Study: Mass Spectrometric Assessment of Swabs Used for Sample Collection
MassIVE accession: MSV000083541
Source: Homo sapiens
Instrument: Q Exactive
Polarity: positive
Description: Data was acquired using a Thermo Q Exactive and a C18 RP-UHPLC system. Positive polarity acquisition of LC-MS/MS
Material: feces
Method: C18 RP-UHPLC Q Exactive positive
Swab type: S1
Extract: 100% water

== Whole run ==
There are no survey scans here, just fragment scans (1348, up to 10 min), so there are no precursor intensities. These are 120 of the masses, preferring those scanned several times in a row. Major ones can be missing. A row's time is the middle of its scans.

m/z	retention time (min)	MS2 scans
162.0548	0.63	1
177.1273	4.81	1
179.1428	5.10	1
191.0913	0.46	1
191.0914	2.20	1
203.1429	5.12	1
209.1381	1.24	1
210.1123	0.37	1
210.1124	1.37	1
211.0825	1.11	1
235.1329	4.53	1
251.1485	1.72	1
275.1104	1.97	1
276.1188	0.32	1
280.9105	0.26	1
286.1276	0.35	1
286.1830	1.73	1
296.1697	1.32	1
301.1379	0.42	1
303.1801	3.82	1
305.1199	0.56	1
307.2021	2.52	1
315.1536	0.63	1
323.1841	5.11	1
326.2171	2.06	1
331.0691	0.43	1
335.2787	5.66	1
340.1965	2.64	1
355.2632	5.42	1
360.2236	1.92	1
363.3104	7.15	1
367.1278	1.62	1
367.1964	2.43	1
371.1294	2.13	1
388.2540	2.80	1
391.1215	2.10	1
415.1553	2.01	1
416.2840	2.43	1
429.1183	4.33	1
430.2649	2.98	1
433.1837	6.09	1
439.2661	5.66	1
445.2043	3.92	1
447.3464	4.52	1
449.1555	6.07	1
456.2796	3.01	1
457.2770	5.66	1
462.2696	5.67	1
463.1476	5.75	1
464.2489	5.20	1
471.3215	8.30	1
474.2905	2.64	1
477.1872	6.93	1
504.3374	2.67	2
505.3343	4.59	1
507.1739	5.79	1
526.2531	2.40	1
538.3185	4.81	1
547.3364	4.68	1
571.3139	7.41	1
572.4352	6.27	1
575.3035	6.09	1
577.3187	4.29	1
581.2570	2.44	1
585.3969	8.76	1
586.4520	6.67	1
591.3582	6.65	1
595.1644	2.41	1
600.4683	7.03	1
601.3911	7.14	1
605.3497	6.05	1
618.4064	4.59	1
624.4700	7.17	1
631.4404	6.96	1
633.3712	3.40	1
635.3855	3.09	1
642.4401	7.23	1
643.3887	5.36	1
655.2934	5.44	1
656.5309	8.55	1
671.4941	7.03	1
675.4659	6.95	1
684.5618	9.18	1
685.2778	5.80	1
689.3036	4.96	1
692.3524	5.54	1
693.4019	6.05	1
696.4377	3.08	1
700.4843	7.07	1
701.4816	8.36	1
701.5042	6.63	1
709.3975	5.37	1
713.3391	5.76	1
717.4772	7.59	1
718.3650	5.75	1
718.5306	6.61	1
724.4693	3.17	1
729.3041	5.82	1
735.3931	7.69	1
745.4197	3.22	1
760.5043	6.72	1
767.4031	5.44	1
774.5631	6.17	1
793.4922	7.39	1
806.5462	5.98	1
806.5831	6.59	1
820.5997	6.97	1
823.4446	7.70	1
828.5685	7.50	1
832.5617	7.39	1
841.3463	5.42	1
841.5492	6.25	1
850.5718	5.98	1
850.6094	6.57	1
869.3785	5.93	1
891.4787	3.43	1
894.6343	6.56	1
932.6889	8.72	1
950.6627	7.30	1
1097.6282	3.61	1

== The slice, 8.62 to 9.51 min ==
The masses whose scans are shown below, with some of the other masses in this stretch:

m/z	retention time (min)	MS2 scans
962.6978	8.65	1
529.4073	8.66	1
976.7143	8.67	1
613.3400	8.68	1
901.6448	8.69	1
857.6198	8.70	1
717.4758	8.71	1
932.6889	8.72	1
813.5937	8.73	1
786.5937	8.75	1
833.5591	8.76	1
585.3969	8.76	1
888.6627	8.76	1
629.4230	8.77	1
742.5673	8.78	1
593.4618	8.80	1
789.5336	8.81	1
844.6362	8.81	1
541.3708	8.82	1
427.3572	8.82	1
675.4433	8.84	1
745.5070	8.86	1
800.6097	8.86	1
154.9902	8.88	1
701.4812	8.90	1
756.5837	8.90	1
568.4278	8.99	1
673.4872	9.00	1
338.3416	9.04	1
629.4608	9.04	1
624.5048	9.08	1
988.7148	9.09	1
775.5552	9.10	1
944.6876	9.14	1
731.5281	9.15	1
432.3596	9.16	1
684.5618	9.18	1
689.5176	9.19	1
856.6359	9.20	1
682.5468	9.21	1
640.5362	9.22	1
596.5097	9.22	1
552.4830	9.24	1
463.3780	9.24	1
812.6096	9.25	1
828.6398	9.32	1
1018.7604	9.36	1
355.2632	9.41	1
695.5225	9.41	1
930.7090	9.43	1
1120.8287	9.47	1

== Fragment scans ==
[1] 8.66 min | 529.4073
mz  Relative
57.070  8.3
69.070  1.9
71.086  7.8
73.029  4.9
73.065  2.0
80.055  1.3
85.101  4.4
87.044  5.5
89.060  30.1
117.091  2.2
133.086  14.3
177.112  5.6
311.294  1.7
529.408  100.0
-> C28H58NaO7+; most likely C28H58O7 as [M+Na]+. No structure assigned. This ion alone may not settle the call. Confidence 0.91.
Assigned peaks:
- 529.408 C28H58NaO7+ (precursor)
- 311.294 C20H39O2+
- 117.091 C6H13O2+
- 87.044 C4H7O2+
- 85.101 C6H13+
- 73.065 C4H9O+
- 73.029 C3H5O2+
- 71.086 C5H11+
- 69.070 C5H9+
- 57.070 C4H9+

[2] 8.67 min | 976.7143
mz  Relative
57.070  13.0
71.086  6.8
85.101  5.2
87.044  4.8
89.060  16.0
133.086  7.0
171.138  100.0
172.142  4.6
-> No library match. No formula scored well. Fragments with one fitting formula: 171.138 C10H19O2+, 89.060 C4H9O2+, 85.101 C6H13+, 71.086 C5H11+, 57.070 C4H9+. Commonly read as 89.060 (polyethylene glycol unit), though other structures fit.

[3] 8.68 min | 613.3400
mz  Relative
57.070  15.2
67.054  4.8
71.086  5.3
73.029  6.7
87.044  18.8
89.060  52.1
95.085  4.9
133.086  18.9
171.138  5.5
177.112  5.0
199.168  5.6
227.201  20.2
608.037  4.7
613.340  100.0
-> [M+Na]+ of C26H54O14, probably HO-PEG13-OH, OCCOCCOCCOCCOCCOCCOCCOCCOCCOCCOCCOCCOCCO. This ion alone may not settle the call. Confidence 0.90.
Assigned peaks:
- 613.340 C26H54NaO14+ (precursor)
- 227.201 C14H27O2+
- 171.138 C10H19O2+
- 95.085 C7H11+
- 89.060 C4H9O2+ (piece *CCOCCO)
- 87.044 C4H7O2+
- 73.029 C3H5O2+
- 71.086 C5H11+
- 67.054 C5H7+
- 57.070 C4H9+

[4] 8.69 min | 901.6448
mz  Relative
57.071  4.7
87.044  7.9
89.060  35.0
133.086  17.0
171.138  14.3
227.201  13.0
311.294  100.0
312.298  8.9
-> Ion formula probably C46H93O16+. Confidence 0.62.
Assigned peaks:
- 311.294 C20H39O2+
- 227.201 C14H27O2+
- 171.138 C10H19O2+
- 89.060 C4H9O2+
- 87.044 C4H7O2+
- 57.071 C4H9+
Ranked candidates for C46H92O16 [M+H]+:
- CCCCCCCCCCCCCCCCCC(=O)OCCOCCOCCOCCOCCOCCOCCOCCOCCOCCOCCOCCOCCOCCO (0.49)
- not listed (0.51)

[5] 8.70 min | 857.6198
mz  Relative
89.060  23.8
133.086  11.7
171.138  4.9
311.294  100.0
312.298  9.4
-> Ion formula probably C44H89O15+. Confidence 0.73.
Assigned peaks:
- 311.294 C20H39O2+
- 171.138 C10H19O2+
- 89.060 C4H9O2+

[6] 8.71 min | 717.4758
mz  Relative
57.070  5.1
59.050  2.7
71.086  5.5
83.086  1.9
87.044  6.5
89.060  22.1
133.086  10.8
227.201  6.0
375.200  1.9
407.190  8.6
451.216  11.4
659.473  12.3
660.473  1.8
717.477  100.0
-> [M+Na]+ of C36H70O12; a weak lead is CCCCCCCCCCCCCCCCCC(=O)OCCOCCOCCOCCOCCOCCOCCOCCOCC(=O)O or something close to it. This ion alone may not settle the call. Confidence 0.66.
Assigned peaks:
- 717.477 C36H70NaO12+ (precursor)
- 451.216 C18H36NaO11+
- 407.190 C16H32NaO10+
- 375.200 C16H32NaO8+
- 227.201 C14H27O2+
- 89.060 C4H9O2+
- 87.044 C4H7O2+
- 83.086 C6H11+
- 71.086 C5H11+
- 59.050 C3H7O+
- 57.070 C4H9+

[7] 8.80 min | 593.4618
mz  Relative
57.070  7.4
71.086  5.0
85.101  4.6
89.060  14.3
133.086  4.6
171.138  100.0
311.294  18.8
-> Composition C32H65O9+; not identified further. Confidence 0.99. Class: Fatty Acyls.
Assigned peaks:
- 311.294 C20H39O2+
- 171.138 C10H19O2+
- 85.101 C6H13+
- 71.086 C5H11+
- 57.070 C4H9+

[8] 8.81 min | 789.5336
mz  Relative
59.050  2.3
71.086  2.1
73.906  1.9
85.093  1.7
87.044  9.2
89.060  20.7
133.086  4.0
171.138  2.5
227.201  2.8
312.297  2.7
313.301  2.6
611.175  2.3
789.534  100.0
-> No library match. No formula scored well. Fragments with one fitting formula: 171.138 C10H19O2+, 89.060 C4H9O2+, 87.044 C4H7O2+, 71.086 C5H11+. Commonly read as 89.060 (polyethylene glycol unit), though other structures fit.

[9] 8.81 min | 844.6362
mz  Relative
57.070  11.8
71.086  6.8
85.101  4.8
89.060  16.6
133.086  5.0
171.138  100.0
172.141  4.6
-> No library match. No formula scored well. Fragments with one fitting formula: 171.138 C10H19O2+, 89.060 C4H9O2+, 71.086 C5H11+, 57.070 C4H9+. Commonly read as 89.060 (polyethylene glycol unit), though other structures fit.

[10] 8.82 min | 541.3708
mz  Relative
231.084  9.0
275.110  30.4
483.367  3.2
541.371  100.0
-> Likely CCCCCCCCCCCCCCCCCC(=O)OCCOCCOCCOCCOCC(=O)O or a close isomer (C28H54O8, [M+Na]+). Confidence 0.77.
Assigned peaks:
- 541.371 C28H54NaO8+ (precursor)
- 275.110 C10H20NaO7+
- 231.084 C8H16NaO6+

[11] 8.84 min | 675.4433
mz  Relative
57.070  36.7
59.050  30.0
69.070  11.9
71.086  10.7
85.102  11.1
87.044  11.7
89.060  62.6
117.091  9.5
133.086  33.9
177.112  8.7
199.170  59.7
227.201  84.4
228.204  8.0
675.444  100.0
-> Ion formula probably C37H64NaO9+. This ion alone may not settle the call. Confidence 0.71.
Assigned peaks:
- 675.444 C37H64NaO9+ (precursor)
- 227.201 C14H27O2+
- 199.170 C12H23O2+
- 117.091 C6H13O2+
- 87.044 C4H7O2+
- 85.102 C6H13+
- 71.086 C5H11+
- 69.070 C5H9+
- 59.050 C3H7O+
- 57.070 C4H9+

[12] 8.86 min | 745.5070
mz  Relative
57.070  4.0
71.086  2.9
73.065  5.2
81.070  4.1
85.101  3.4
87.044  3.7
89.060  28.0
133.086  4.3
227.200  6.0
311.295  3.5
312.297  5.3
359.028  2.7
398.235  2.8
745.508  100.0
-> [M+Na]+ of C38H74O12; a weak lead is CCCCCCCCCCCC(=O)OCCOCCOCCOCCOCCOCCOCCOCCOCCOC(=O)CCCCCCC or something close to it. This ion alone may not settle the call. Confidence 0.57.
Assigned peaks:
- 745.508 C38H74NaO12+ (precursor)
- 311.295 C20H39O2+
- 227.200 C14H27O2+
- 89.060 C4H9O2+
- 87.044 C4H7O2+
- 85.101 C6H13+
- 81.070 C6H9+
- 73.065 C4H9O+
- 71.086 C5H11+
- 57.070 C4H9+

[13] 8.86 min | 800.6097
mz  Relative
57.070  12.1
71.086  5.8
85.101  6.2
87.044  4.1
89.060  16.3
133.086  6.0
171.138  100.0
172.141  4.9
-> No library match. No formula scored well. Fragments with one fitting formula: 171.138 C10H19O2+, 89.060 C4H9O2+, 85.101 C6H13+, 71.086 C5H11+, 57.070 C4H9+. Commonly read as 89.060 (polyethylene glycol unit), though other structures fit.

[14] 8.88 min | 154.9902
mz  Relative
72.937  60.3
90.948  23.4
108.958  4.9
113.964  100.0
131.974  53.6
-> Likely inorganic or metal-containing ion. Confidence 0.80.

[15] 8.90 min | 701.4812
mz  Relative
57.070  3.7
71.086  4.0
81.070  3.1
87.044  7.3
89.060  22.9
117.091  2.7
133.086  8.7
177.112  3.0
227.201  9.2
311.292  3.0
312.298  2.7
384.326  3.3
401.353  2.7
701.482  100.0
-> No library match. No formula scored well. Fragments with one fitting formula: 117.091 C6H13O2+, 89.060 C4H9O2+, 87.044 C4H7O2+, 81.070 C6H9+, 71.086 C5H11+, 57.070 C4H9+. Commonly read as 89.060 (polyethylene glycol unit), though other structures fit.

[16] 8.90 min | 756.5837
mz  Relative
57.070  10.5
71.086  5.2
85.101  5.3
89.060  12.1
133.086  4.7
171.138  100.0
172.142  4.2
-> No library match. No formula scored well. Fragments with one fitting formula: 171.138 C10H19O2+, 89.060 C4H9O2+, 85.101 C6H13+, 71.086 C5H11+, 57.070 C4H9+.

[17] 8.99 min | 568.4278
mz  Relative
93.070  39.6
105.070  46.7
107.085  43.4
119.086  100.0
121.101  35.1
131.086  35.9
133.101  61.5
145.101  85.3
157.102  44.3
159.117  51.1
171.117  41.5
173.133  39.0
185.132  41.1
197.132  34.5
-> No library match. Ranked ion formulas (unconfirmed): C36H59NO2P+ 0.16. Fragments with one fitting formula: 173.133 C13H17+, 171.117 C13H15+, 159.117 C12H15+, 157.102 C12H13+, 145.101 C11H13+, 131.086 C10H11+, 121.101 C9H13+, 119.086 C9H11+, 107.085 C8H11+, 105.070 C8H9+, 93.070 C7H9+.

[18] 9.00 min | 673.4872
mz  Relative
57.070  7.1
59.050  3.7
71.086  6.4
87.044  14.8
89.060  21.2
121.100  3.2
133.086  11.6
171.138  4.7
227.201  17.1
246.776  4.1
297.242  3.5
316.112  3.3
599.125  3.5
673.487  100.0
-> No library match. Ranked ion formulas (unconfirmed): C37H69O10+ 0.50. Top candidate: [M+H]+ of C37H68O10. If C37H69O10+: fragments: 297.242 C18H33O3+, 227.201 C14H27O2+, 171.138 C10H19O2+, 121.100 C9H13+, 87.044 C4H7O2+, 71.086 C5H11+, 59.050 C3H7O+, 57.070 C4H9+.

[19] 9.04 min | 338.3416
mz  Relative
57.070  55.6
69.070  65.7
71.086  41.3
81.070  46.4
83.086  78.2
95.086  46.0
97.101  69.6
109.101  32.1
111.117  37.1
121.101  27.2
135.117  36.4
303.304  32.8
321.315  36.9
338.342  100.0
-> C22H44NO+; most likely C22H43NO as [M+H]+. No structure assigned. Confidence 0.95. Class: Fatty Acyls.
Assigned peaks:
- 338.342 C22H44NO+ (precursor)
- 321.315 C22H41O+ loss of NH3
- 303.304 C22H39+ loss of H2O + NH3
- 135.117 C10H15+
- 121.101 C9H13+
- 111.117 C8H15+
- 109.101 C8H13+
- 97.101 C7H13+
- 95.086 C7H11+
- 83.086 C6H11+
- 81.070 C6H9+
- 71.086 C5H11+
- 69.070 C5H9+
- 57.070 C4H9+

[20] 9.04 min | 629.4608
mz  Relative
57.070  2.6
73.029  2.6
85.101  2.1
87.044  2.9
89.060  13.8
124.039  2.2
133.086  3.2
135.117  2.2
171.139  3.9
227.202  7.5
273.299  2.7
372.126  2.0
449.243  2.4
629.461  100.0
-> Ion formula probably C33H66NaO9+. This ion alone may not settle the call. Confidence 0.68.
Assigned peaks:
- 629.461 C33H66NaO9+ (precursor)
- 171.139 C10H19O2+
- 135.117 C10H15+
- 87.044 C4H7O2+
- 85.101 C6H13+
- 73.029 C3H5O2+
- 57.070 C4H9+

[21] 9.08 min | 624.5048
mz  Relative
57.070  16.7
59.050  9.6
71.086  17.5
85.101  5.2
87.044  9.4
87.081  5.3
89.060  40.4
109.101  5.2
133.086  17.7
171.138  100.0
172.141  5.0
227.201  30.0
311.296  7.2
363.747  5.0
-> Ion formula probably C33H70NO9+. Confidence 0.69.
Assigned peaks:
- 311.296 C20H39O2+
- 227.201 C14H27O2+
- 171.138 C10H19O2+
- 109.101 C8H13+
- 87.081 C5H11O+
- 87.044 C4H7O2+
- 85.101 C6H13+
- 71.086 C5H11+
- 59.050 C3H7O+
- 57.070 C4H9+

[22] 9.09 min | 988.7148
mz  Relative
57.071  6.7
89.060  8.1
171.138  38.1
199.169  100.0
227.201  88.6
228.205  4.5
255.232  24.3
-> C50H102NO17+; most likely C50H98O17 as [M+NH4]+. No structure assigned. Confidence 0.75.
Assigned peaks:
- 255.232 C16H31O2+
- 227.201 C14H27O2+
- 199.169 C12H23O2+
- 171.138 C10H19O2+
- 89.060 C4H9O2+
- 57.071 C4H9+
Ranked candidates for C50H98O17 [M+NH4]+:
- CCCCCCCCCCCC(=O)OCCOCCOCCOCCOCCOCCOCCOCCOCCOCCOCCOCCOCCOCCOC(=O)CCCCCCCCC (in silico) (0.16)
- not listed (0.84)

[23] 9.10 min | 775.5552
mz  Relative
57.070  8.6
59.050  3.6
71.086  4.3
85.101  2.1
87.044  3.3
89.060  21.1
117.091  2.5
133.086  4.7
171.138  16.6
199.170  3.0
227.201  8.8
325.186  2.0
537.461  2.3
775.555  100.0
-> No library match. No formula scored well. Fragments with one fitting formula: 171.138 C10H19O2+, 117.091 C6H13O2+, 89.060 C4H9O2+, 87.044 C4H7O2+, 85.101 C6H13+, 71.086 C5H11+, 59.050 C3H7O+, 57.070 C4H9+. Commonly read as 89.060 (polyethylene glycol unit), though other structures fit.

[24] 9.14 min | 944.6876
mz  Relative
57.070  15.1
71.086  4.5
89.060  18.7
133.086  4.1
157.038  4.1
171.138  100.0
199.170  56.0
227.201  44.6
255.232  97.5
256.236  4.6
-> C48H98NO16+; most likely C48H94O16 as [M+NH4]+. No structure assigned. Confidence 0.87. Class: Glycerolipids.
Assigned peaks:
- 255.232 C16H31O2+
- 227.201 C14H27O2+
- 199.170 C12H23O2+
- 171.138 C10H19O2+
- 89.060 C4H9O2+
- 71.086 C5H11+
- 57.070 C4H9+
Ranked candidates for C48H94O16 [M+NH4]+:
- CCCCCCCCCCCCCC(=O)OCCOCCOCCOCCOCCOCCOCCOCCOCCOCCOCCOCCOCCOC(=O)CCCCCCC (in silico) (0.11)
- CCCCCCCCCCCC(=O)OCCOCCOCCOCCOCCOCCOCCOCCOCCOCCOCCOCCOCCOC(=O)CCCCCCCCC (in silico) (0.10)
- not listed (0.79)

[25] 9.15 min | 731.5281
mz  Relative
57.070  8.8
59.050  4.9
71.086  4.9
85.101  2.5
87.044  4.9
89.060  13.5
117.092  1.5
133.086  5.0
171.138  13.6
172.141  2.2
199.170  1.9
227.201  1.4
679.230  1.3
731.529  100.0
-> Ion formula probably C38H76NaO11+. This ion alone may not settle the call. Confidence 0.68.
Assigned peaks:
- 731.529 C38H76NaO11+ (precursor)
- 227.201 C14H27O2+
- 199.170 C12H23O2+
- 171.138 C10H19O2+
- 117.092 C6H13O2+
- 87.044 C4H7O2+
- 85.101 C6H13+
- 71.086 C5H11+
- 59.050 C3H7O+
- 57.070 C4H9+

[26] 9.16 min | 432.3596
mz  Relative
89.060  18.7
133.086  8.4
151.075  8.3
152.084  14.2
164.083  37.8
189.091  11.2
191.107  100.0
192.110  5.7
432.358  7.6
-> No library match. No formula scored well. Fragments with one fitting formula: 89.060 C4H9O2+. Commonly read as 89.060 (polyethylene glycol unit), though other structures fit.

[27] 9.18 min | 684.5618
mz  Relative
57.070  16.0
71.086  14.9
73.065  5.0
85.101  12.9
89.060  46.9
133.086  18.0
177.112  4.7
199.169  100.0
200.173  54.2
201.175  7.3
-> C36H78NO10+; most likely C36H74O10 as [M+NH4]+. No structure assigned. Confidence 0.82.
Assigned peaks:
- 199.169 C12H23O2+
- 85.101 C6H13+
- 73.065 C4H9O+
- 71.086 C5H11+
- 57.070 C4H9+
Ranked candidates for C36H74O10 [M+NH4]+:
- CCCCCCCCCCCCCCCCCCOCCOCCOCCOCCOCCOCCOCCOCCOCCO (0.26)
- not listed (0.74)

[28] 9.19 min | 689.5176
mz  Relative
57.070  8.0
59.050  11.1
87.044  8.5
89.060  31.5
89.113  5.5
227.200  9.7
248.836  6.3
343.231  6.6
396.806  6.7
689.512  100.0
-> Elutes with scan 27, and together they fit one molecule, C36H74O10, as [M+NH4]+ there and [M+Na]+ here. From this scan alone: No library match. No formula scored well. Fragments with one fitting formula: 89.060 C4H9O2+, 87.044 C4H7O2+, 59.050 C3H7O+, 57.070 C4H9+. Commonly read as 89.060 (polyethylene glycol unit), though other structures fit.

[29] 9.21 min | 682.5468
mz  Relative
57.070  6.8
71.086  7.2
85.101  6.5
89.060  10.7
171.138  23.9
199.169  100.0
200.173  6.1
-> C36H76NO10+; most likely C36H72O10 as [M+NH4]+. No structure assigned. This scan alone may not settle the call. Confidence 0.78.
Assigned peaks:
- 199.169 C12H23O2+
- 171.138 C10H19O2+
- 85.101 C6H13+
- 71.086 C5H11+
- 57.070 C4H9+
Ranked candidates for C36H72O10 [M+NH4]+:
- CCCCCCCCCCCCCCCCCCCC(=O)OCCOCCOCCOCCOCCOCCOCCOCCO (in silico) (0.13)
- CCCCCCCCC=CCCCCCCCCOCCOCCOCCOCCOCCOCCOCCOCCOCCO (0.04)
- not listed (0.83)

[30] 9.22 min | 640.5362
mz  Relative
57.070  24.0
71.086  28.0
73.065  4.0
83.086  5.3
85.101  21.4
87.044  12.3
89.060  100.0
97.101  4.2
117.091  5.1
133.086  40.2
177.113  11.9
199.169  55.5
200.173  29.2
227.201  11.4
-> [M+NH4]+ of C34H70O9; a weak lead is CCCCCCCCCCCCCCCCCCOCCOCCOCCOCCOCCOCCOCCOCCO or something close to it. Confidence 0.59.
Assigned peaks:
- 227.201 C14H27O2+
- 199.169 C12H23O2+
- 117.091 C6H13O2+
- 97.101 C7H13+
- 87.044 C4H7O2+
- 85.101 C6H13+
- 83.086 C6H11+
- 73.065 C4H9O+
- 71.086 C5H11+
- 57.070 C4H9+

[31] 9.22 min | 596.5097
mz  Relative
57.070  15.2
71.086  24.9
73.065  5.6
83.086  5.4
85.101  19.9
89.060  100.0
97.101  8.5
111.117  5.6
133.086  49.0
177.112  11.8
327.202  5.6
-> [M+NH4]+ of C32H66O8; a weak lead is CCCCCCCCCCCCCCCCCCOCCOCCOCCOCCOCCOCCOCCO or something close to it. Confidence 0.51.
Assigned peaks:
- 327.202 C14H31O8+
- 111.117 C8H15+
- 97.101 C7H13+
- 85.101 C6H13+
- 83.086 C6H11+
- 73.065 C4H9O+
- 71.086 C5H11+
- 57.070 C4H9+

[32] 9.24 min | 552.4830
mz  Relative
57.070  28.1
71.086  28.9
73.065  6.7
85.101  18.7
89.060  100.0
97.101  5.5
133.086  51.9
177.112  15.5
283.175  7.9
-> [M+NH4]+ of C30H62O7; a weak lead is CCCCCCCCCCCCCCCCCCOCCOCCOCCOCCOCCOCCO or something close to it. Confidence 0.67.
Assigned peaks:
- 283.175 C12H27O7+
- 97.101 C7H13+
- 85.101 C6H13+
- 73.065 C4H9O+
- 71.086 C5H11+
- 57.070 C4H9+

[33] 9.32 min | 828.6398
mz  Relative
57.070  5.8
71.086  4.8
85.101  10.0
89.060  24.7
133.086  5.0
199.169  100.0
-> C43H90NO13+; most likely C43H86O13 as [M+NH4]+. No structure assigned. Confidence 0.96.
Assigned peaks:
- 199.169 C12H23O2+
- 89.060 C4H9O2+
- 85.101 C6H13+
- 71.086 C5H11+
- 57.070 C4H9+
Ranked candidates for C43H86O13 [M+NH4]+:
- CCCCCCCCCCCOCCOCCOCCOCCOCCOCCOCCOCCOCCOCCOCCOC(=O)CCCCCCCCC (in silico) (0.18)
- not listed (0.82)

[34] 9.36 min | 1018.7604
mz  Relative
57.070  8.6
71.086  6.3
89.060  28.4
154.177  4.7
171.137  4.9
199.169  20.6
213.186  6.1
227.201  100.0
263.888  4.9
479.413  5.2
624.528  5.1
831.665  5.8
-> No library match. No formula scored well. Fragments with one fitting formula: 89.060 C4H9O2+, 71.086 C5H11+, 57.070 C4H9+. Commonly read as 89.060 (polyethylene glycol unit), though other structures fit.

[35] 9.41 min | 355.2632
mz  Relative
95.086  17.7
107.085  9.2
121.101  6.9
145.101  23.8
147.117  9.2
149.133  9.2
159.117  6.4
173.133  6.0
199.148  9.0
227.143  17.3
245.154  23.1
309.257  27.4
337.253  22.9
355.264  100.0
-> Tentatively 12-Ketolithocholic acid, CC(CCC(=O)O)C1CCC2C3CCC4CC(O)CCC4(C)C3CC(=O)C12C (C24H38O4, [M+H-2H2O]+). Confidence 0.68.
Assigned peaks:
- 355.264 C24H35O2+ (precursor)
- 337.253 C24H33O+ loss of H2O
- 245.154 C16H21O2+ loss of C8H14
- 227.143 C16H19O+ loss of C8H16O
- 199.148 C15H19+ loss of C9H16O2
- 173.133 C13H17+ loss of C11H18O2
- 159.117 C12H15+ loss of C12H20O2
- 149.133 C11H17+
- 147.117 C11H15+
- 145.101 C11H13+
- 121.101 C9H13+
- 107.085 C8H11+
- 95.086 C7H11+
Ranked candidates for C24H38O4 [M+H-2H2O]+:
- 12-Ketolithocholic acid, CC(CCC(=O)O)C1CCC2C3CCC4CC(O)CCC4(C)C3CC(=O)C12C (0.68)
- not listed (0.32)

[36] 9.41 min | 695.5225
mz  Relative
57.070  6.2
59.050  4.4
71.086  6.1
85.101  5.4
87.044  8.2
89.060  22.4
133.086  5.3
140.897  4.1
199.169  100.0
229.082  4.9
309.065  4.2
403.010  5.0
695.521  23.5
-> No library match. No formula scored well. Fragments with one fitting formula: 89.060 C4H9O2+, 87.044 C4H7O2+, 85.101 C6H13+, 71.086 C5H11+, 57.070 C4H9+. Commonly read as 89.060 (polyethylene glycol unit), though other structures fit.

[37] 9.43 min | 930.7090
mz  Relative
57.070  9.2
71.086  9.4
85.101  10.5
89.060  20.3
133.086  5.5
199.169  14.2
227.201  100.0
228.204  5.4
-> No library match. No formula scored well. Fragments with one fitting formula: 89.060 C4H9O2+, 85.101 C6H13+, 71.086 C5H11+. Commonly read as 89.060 (polyethylene glycol unit), though other structures fit.

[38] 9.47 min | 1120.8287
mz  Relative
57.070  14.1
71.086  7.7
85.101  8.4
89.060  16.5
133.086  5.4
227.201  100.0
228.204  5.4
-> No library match. No formula scored well. Fragments with one fitting formula: 89.060 C4H9O2+, 85.101 C6H13+, 71.086 C5H11+, 57.070 C4H9+. Commonly read as 89.060 (polyethylene glycol unit), though other structures fit.

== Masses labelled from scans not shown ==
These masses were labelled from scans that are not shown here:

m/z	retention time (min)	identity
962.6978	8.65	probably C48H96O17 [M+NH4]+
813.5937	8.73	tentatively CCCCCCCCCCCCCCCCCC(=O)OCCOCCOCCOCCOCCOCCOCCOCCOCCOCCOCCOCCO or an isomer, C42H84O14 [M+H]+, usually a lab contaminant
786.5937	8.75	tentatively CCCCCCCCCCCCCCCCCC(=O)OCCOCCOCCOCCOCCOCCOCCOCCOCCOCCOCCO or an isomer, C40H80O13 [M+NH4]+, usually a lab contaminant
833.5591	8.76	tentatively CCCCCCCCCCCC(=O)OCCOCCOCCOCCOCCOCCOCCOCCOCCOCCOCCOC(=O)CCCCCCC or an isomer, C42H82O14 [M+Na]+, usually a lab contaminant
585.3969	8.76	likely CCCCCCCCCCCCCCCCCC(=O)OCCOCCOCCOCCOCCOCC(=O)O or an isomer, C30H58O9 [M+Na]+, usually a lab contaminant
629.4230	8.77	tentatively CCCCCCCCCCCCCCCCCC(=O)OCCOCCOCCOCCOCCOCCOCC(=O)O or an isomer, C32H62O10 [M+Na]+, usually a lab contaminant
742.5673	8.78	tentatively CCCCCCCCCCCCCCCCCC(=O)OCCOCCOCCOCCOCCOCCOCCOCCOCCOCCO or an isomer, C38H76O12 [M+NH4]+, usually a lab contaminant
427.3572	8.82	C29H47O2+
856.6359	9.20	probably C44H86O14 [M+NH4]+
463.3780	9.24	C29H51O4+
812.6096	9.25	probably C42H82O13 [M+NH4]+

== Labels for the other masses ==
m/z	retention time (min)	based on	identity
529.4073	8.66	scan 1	probably C28H58O7 [M+Na]+
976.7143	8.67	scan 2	no label
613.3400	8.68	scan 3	likely HO-PEG13-OH, C26H54O14 [M+Na]+, usually a lab contaminant
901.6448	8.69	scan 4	tentatively C46H93O16+
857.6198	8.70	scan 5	tentatively C44H89O15+
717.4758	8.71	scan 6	tentatively CCCCCCCCCCCCCCCCCC(=O)OCCOCCOCCOCCOCCOCCOCCOCCOCC(=O)O or an isomer, C36H70O12 [M+Na]+, usually a lab contaminant
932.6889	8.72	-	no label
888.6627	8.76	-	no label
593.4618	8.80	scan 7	C32H65O9+
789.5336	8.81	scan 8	no label
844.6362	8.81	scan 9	no label
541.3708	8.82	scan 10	likely CCCCCCCCCCCCCCCCCC(=O)OCCOCCOCCOCCOCC(=O)O or an isomer, C28H54O8 [M+Na]+, usually a lab contaminant
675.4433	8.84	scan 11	tentatively C37H64NaO9+
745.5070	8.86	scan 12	tentatively CCCCCCCCCCCC(=O)OCCOCCOCCOCCOCCOCCOCCOCCOCCOC(=O)CCCCCCC or an isomer, C38H74O12 [M+Na]+, usually a lab contaminant
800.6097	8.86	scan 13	no label
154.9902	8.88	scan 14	probably an inorganic or metal-containing ion
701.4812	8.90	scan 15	no label
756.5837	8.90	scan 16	no label
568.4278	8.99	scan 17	no label
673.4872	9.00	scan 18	no label
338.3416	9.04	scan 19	probably C22H43NO [M+H]+
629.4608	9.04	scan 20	tentatively C33H66NaO9+
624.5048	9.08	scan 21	tentatively C33H70NO9+
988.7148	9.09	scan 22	probably C50H98O17 [M+NH4]+
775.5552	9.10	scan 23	no label
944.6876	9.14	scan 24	probably C48H94O16 [M+NH4]+
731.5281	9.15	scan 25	tentatively C38H76NaO11+
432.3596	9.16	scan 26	no label
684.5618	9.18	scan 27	probably C36H74O10 [M+NH4]+
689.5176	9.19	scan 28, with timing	probably [M+Na]+ of the molecule that gives 684.5618 (C36H74O10)
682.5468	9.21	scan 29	probably C36H72O10 [M+NH4]+
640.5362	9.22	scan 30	tentatively CCCCCCCCCCCCCCCCCCOCCOCCOCCOCCOCCOCCOCCOCCO or an isomer, C34H70O9 [M+NH4]+, usually a lab contaminant
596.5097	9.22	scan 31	tentatively CCCCCCCCCCCCCCCCCCOCCOCCOCCOCCOCCOCCOCCO or an isomer, C32H66O8 [M+NH4]+, usually a lab contaminant
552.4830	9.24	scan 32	tentatively CCCCCCCCCCCCCCCCCCOCCOCCOCCOCCOCCOCCO or an isomer, C30H62O7 [M+NH4]+, usually a lab contaminant
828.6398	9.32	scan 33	probably C43H86O13 [M+NH4]+
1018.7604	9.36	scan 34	no label
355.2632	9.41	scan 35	tentatively 12-Ketolithocholic acid, C24H38O4 [M+H-2H2O]+
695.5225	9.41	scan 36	no label
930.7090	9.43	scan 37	no label
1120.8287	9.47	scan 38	no label

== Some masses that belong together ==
- At 9.18 min, 2 masses probably come from one molecule, C36H74O10: 684.5618 [M+NH4]+ and 689.5176 [M+Na]+.